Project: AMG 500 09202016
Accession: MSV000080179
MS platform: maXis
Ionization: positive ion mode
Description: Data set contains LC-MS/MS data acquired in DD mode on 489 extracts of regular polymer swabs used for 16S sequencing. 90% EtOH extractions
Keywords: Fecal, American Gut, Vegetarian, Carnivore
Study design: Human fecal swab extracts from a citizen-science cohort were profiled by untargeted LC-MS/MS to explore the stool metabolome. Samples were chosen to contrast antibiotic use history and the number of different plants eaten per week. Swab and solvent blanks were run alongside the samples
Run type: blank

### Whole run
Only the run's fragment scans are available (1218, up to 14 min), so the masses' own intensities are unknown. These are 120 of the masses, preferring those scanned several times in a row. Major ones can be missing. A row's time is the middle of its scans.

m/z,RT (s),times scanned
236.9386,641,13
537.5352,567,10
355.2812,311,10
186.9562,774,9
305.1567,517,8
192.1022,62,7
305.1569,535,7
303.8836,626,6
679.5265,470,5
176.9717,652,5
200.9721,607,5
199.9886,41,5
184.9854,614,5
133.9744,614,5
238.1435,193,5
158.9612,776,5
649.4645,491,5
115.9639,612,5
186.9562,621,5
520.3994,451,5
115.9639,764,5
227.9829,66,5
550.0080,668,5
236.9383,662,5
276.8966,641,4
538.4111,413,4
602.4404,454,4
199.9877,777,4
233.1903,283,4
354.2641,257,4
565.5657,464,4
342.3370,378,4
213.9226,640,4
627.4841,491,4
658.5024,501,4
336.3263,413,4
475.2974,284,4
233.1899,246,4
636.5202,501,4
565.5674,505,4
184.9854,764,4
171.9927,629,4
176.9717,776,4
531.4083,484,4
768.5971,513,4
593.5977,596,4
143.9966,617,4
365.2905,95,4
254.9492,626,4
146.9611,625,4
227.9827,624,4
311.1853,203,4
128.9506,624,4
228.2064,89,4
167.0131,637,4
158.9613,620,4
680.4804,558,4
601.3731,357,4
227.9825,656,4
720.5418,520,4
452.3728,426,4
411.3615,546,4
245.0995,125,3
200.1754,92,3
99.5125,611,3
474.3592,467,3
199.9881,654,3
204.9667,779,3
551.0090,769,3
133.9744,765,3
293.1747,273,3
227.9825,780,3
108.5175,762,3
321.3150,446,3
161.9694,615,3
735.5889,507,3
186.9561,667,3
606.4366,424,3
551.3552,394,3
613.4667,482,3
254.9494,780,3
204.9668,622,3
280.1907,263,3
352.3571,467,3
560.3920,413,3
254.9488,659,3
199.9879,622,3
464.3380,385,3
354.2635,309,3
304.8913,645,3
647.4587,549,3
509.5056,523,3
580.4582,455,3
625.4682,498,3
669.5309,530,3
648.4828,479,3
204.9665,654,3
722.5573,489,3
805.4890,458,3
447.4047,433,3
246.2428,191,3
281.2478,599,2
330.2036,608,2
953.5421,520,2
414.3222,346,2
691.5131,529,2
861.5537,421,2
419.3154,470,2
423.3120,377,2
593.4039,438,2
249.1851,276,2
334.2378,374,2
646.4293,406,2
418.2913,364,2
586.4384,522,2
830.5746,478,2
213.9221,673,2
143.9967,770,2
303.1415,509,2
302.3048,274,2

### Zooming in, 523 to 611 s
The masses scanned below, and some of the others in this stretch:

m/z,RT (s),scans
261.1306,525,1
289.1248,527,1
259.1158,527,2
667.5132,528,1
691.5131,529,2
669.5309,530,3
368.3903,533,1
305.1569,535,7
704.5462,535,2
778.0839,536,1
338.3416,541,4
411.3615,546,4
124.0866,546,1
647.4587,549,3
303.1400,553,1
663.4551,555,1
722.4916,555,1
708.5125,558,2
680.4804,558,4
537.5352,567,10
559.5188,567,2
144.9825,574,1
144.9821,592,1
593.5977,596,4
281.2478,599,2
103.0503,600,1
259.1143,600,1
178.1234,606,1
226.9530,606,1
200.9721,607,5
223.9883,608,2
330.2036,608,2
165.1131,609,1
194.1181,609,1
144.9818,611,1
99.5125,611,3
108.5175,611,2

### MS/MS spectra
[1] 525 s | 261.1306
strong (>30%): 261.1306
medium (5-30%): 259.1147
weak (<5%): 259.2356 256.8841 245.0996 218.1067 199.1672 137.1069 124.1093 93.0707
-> Candidate ion formulas, none certain: C16H21OS+ 0.37.

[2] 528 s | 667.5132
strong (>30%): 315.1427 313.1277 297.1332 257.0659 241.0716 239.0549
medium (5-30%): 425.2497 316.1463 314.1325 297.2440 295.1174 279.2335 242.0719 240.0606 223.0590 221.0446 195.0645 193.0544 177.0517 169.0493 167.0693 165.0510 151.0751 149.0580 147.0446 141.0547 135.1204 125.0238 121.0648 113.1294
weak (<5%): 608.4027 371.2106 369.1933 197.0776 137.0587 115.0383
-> No confident match or formula.

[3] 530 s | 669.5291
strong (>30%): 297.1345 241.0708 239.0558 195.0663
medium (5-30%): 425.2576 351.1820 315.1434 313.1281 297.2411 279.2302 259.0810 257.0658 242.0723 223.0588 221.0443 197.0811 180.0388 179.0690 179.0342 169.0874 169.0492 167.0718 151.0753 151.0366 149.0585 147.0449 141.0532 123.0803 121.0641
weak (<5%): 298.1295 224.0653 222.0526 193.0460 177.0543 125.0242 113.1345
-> Tentative composition C39H73O8+. Estimated probability 0.65.
Peak formulas, by exact mass: m/z 121.0641 C8H9O+ | m/z 123.0803 C8H11O+ | m/z 125.0242 C6H5O3+ | m/z 147.0449 C9H7O2+ | m/z 149.0585 C9H9O2+ | m/z 151.0753 C9H11O2+ | m/z 169.0492 C8H9O4+ | m/z 177.0543 C10H9O3+ | m/z 179.0342 C9H7O4+ | m/z 179.0690 C10H11O3+ | m/z 197.0811 C10H13O4+ | m/z 221.0443 C11H9O5+ | m/z 223.0588 C11H11O5+ | m/z 239.0558 C11H11O6+ | m/z 241.0708 C11H13O6+ | m/z 257.0658 C11H13O7+ | m/z 259.0810 C11H15O7+ | m/z 279.2302 C18H31O2+ | m/z 297.1345 C15H21O6+ | m/z 297.2411 C18H33O3+ | m/z 313.1281 C15H21O7+ | m/z 315.1434 C15H23O7+ | m/z 351.1820 C19H27O6+

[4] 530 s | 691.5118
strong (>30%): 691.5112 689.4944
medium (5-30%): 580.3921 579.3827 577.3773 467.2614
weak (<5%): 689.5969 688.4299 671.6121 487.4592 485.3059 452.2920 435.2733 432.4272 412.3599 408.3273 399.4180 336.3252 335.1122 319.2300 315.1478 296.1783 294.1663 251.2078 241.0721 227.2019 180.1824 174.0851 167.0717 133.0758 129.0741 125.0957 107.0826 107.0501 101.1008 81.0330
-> Unassigned.

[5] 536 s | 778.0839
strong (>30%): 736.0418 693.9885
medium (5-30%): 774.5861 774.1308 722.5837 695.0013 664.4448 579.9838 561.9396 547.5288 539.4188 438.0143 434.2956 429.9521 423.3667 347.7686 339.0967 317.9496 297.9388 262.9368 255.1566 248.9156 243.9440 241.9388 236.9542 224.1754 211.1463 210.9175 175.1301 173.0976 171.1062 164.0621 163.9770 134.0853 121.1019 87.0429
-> Unknown.

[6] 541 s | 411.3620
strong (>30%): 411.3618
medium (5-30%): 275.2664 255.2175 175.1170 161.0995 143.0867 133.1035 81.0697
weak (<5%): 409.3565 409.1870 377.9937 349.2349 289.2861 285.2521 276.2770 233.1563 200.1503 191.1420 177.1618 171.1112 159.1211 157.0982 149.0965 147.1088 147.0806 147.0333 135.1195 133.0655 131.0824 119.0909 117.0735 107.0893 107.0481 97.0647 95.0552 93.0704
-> Tentative composition C29H47O+.

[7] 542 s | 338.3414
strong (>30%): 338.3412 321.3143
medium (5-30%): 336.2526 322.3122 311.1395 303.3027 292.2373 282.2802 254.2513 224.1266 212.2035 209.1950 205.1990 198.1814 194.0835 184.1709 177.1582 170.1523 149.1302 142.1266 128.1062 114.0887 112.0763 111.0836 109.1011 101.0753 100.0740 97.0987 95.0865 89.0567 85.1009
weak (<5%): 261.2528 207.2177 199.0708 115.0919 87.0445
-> Probably FA 22:1 amide, C22H43NO, as [M+H]+.

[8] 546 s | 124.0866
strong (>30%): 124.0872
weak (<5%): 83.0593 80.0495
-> Composition C6H10N3+; not identified further. Estimated probability 1.00.
Peak formulas, by exact mass: m/z 80.0495 C5H6N+ | m/z 83.0593 C4H7N2+ | m/z 124.0872 precursor

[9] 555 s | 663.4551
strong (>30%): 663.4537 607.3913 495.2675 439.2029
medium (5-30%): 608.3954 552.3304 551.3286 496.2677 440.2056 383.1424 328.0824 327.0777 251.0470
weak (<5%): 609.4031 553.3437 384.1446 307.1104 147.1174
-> Putatively Tris(2,4-di-tert-butylphenyl)phosphate (C42H63O4P, [M+H]+): CC(C)(C)c1ccc(OP(=O)(Oc2ccc(C(C)(C)C)cc2C(C)(C)C)Oc2ccc(C(C)(C)C)cc2C(C)(C)C)c(C(C)(C)C)c1. Belongs to Organic acids and derivatives / Organic phosphoric acids and derivatives.
Peak formulas, by exact mass: m/z 327.0777 C18H16O4P+ | m/z 383.1424 C22H24O4P+ | m/z 439.2029 C26H32O4P+ | m/z 495.2675 C30H40O4P+ | m/z 551.3286 C34H48O4P+ | m/z 607.3913 C38H56O4P+ | m/z 609.4031 C38H58O4P+ | m/z 663.4537 precursor

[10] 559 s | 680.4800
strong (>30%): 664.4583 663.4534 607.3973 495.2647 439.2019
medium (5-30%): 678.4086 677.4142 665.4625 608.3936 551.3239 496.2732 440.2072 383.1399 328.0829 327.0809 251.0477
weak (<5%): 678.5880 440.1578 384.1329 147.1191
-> Comes out with scan 9, and the two masses fit one molecule, C42H63O4P, as [M+H]+ there and [M+NH4]+ here. [M+NH4]+ of C42H63O4P; best candidate, uncertain: Tris(2,4-di-tert-butylphenyl)phosphate, CC(C)(C)c1ccc(OP(=O)(Oc2ccc(C(C)(C)C)cc2C(C)(C)C)Oc2ccc(C(C)(C)C)cc2C(C)(C)C)c(C(C)(C)C)c1. Estimated probability 0.63. Class: Organic phosphoric acids and derivatives.
Chance of each structure for C42H63O4P [M+NH4]+: Tris(2,4-di-tert-butylphenyl)phosphate, CC(C)(C)c1ccc(OP(=O)(Oc2ccc(C(C)(C)C)cc2C(C)(C)C)Oc2ccc(C(C)(C)C)cc2C(C)(C)C)c(C(C)(C)C)c1 (0.63) | other (0.37)
Peak formulas, by exact mass: m/z 383.1399 C22H24O4P+ | m/z 384.1329 C21H23NO4P+ | m/z 439.2019 C26H32O4P+ | m/z 495.2647 C30H40O4P+ | m/z 496.2732 C30H41O4P+• | m/z 663.4534 C42H64O4P+

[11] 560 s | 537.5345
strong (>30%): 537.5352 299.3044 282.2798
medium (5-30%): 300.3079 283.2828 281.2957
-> Tentatively N-[2-(hexadecanoylamino)ethyl]hexadecanamide, CCCCCCCCCCCCCCCC(=O)NCCNC(=O)CCCCCCCCCCCCCCC or a related isomer (C34H68N2O2, [M+H]+). Estimated probability 0.68. Class: Fatty Acyls.
Peak formulas, by exact mass: m/z 281.2957 C18H37N2+ | m/z 282.2798 C18H36NO+ | m/z 299.3044 C18H39N2O+ | m/z 537.5352 precursor

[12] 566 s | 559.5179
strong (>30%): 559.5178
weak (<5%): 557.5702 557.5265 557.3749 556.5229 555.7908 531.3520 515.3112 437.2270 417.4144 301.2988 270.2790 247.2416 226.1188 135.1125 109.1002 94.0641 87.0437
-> Comes out with scan 11, and together they fit one molecule, C34H68N2O2, as [M+H]+ there and [M+Na]+ here. That would make the ion C34H68N2NaO2+.

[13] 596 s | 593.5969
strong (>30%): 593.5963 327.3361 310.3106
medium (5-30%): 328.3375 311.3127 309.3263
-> C38H77N2O2+; most likely C38H76N2O2 as [M+H]+. No structure assigned. Estimated probability 0.99. Class: Fatty Acyls.
Chance of each structure for C38H76N2O2 [M+H]+: CCCCCCCCCCCCCCCCCC(=O)NCCNC(=O)CCCCCCCCCCCCCCCCC (0.54) | other (0.46)
Peak formulas, by exact mass: m/z 309.3263 C20H41N2+ | m/z 310.3106 C20H40NO+ | m/z 327.3361 C20H43N2O+ | m/z 593.5963 precursor

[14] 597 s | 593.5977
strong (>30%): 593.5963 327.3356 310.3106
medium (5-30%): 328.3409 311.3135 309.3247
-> C38H77N2O2+; most likely C38H76N2O2 as [M+H]+. No structure assigned. Estimated probability 0.99. Class: Fatty Acyls.
Chance of each structure for C38H76N2O2 [M+H]+: CCCCCCCCCCCCCCCCCC(=O)NCCNC(=O)CCCCCCCCCCCCCCCCC (0.53) | other (0.47)
Peak formulas, by exact mass: m/z 309.3247 C20H41N2+ | m/z 310.3106 C20H40NO+ | m/z 327.3356 C20H43N2O+ | m/z 593.5963 precursor

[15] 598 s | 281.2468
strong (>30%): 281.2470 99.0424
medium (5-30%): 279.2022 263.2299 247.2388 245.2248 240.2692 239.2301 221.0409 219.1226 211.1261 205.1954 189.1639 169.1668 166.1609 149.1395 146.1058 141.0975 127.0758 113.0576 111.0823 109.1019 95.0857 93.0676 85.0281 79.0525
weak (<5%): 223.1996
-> Tentative composition C18H33O2+. Much of the strong signal is not assigned to this ion.

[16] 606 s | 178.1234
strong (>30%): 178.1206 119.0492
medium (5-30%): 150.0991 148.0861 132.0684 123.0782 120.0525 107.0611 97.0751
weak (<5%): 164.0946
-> Mass differences fit C3H9N to 119.0492.

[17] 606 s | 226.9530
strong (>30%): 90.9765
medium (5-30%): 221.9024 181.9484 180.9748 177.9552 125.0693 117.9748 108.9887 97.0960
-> Likely salt cluster ion. A better scan would help confirm this. Estimated probability 0.62.

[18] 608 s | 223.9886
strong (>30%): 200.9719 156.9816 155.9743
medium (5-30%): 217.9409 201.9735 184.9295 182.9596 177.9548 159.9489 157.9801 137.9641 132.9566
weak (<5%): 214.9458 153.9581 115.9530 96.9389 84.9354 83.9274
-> Likely inorganic or metal-containing ion. Estimated probability 0.80.

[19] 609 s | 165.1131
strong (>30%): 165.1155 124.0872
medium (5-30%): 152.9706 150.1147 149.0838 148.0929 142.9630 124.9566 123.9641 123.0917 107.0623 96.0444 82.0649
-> No confident match or formula.

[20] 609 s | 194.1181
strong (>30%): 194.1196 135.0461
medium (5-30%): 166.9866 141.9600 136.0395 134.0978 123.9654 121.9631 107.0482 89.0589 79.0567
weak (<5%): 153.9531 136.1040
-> Mass differences fit C2H4O2 to 134.0978.

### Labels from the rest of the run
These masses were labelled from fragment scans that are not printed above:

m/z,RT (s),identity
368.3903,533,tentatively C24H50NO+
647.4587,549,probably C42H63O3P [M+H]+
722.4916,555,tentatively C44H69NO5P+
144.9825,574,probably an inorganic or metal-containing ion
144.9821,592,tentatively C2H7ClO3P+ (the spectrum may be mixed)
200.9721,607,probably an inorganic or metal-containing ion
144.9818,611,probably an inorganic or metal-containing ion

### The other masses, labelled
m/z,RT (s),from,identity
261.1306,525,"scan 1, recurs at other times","unassigned (perhaps background, or a peak's tail)"
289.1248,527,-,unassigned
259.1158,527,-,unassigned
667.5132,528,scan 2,unassigned
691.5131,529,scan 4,unassigned
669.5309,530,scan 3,tentatively C39H73O8+
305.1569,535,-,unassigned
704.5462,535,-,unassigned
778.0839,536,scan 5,unassigned
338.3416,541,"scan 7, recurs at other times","likely FA 22:1 amide, C22H43NO [M+H]+, usually a lab contaminant (perhaps background, or a peak's tail)"
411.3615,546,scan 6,tentatively C29H47O+
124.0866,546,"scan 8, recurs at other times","C6H10N3+ (perhaps background, or a peak's tail)"
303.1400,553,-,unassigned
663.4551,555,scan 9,"putatively Tris(2,4-di-tert-butylphenyl)phosphate, C42H63O4P [M+H]+, usually a lab contaminant"
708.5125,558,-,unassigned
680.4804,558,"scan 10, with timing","probably [M+NH4]+ of the molecule that gives 663.4551 (putatively Tris(2,4-di-tert-butylphenyl)phosphate), usually a lab contaminant"
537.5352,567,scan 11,"tentatively N-[2-(hexadecanoylamino)ethyl]hexadecanamide or an isomer, C34H68N2O2 [M+H]+, usually a lab contaminant"
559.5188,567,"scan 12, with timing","probably [M+Na]+ of the molecule that gives 537.5352 (tentatively N-[2-(hexadecanoylamino)ethyl]hexadecanamide or an isomer), usually a lab contaminant"
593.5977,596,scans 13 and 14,probably C38H76N2O2 [M+H]+
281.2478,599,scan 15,tentatively C18H33O2+ (the spectrum may be mixed)
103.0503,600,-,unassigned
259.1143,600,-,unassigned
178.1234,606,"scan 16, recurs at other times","unassigned (perhaps background, or a peak's tail)"
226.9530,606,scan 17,probably a salt cluster ion
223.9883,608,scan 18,probably an inorganic or metal-containing ion
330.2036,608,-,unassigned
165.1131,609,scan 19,unassigned
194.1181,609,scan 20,unassigned
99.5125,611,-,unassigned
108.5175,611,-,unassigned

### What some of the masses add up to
- At 555 s, 2 masses probably come from one molecule, putatively Tris(2,4-di-tert-butylphenyl)phosphate (C42H63O4P), usually a lab contaminant: 663.4551 [M+H]+ and 680.4804 [M+NH4]+.
- At 567 s, 2 masses probably come from one molecule, tentatively N-[2-(hexadecanoylamino)ethyl]hexadecanamide or an isomer (C34H68N2O2), usually a lab contaminant: 537.5352 [M+H]+ and 559.5188 [M+Na]+.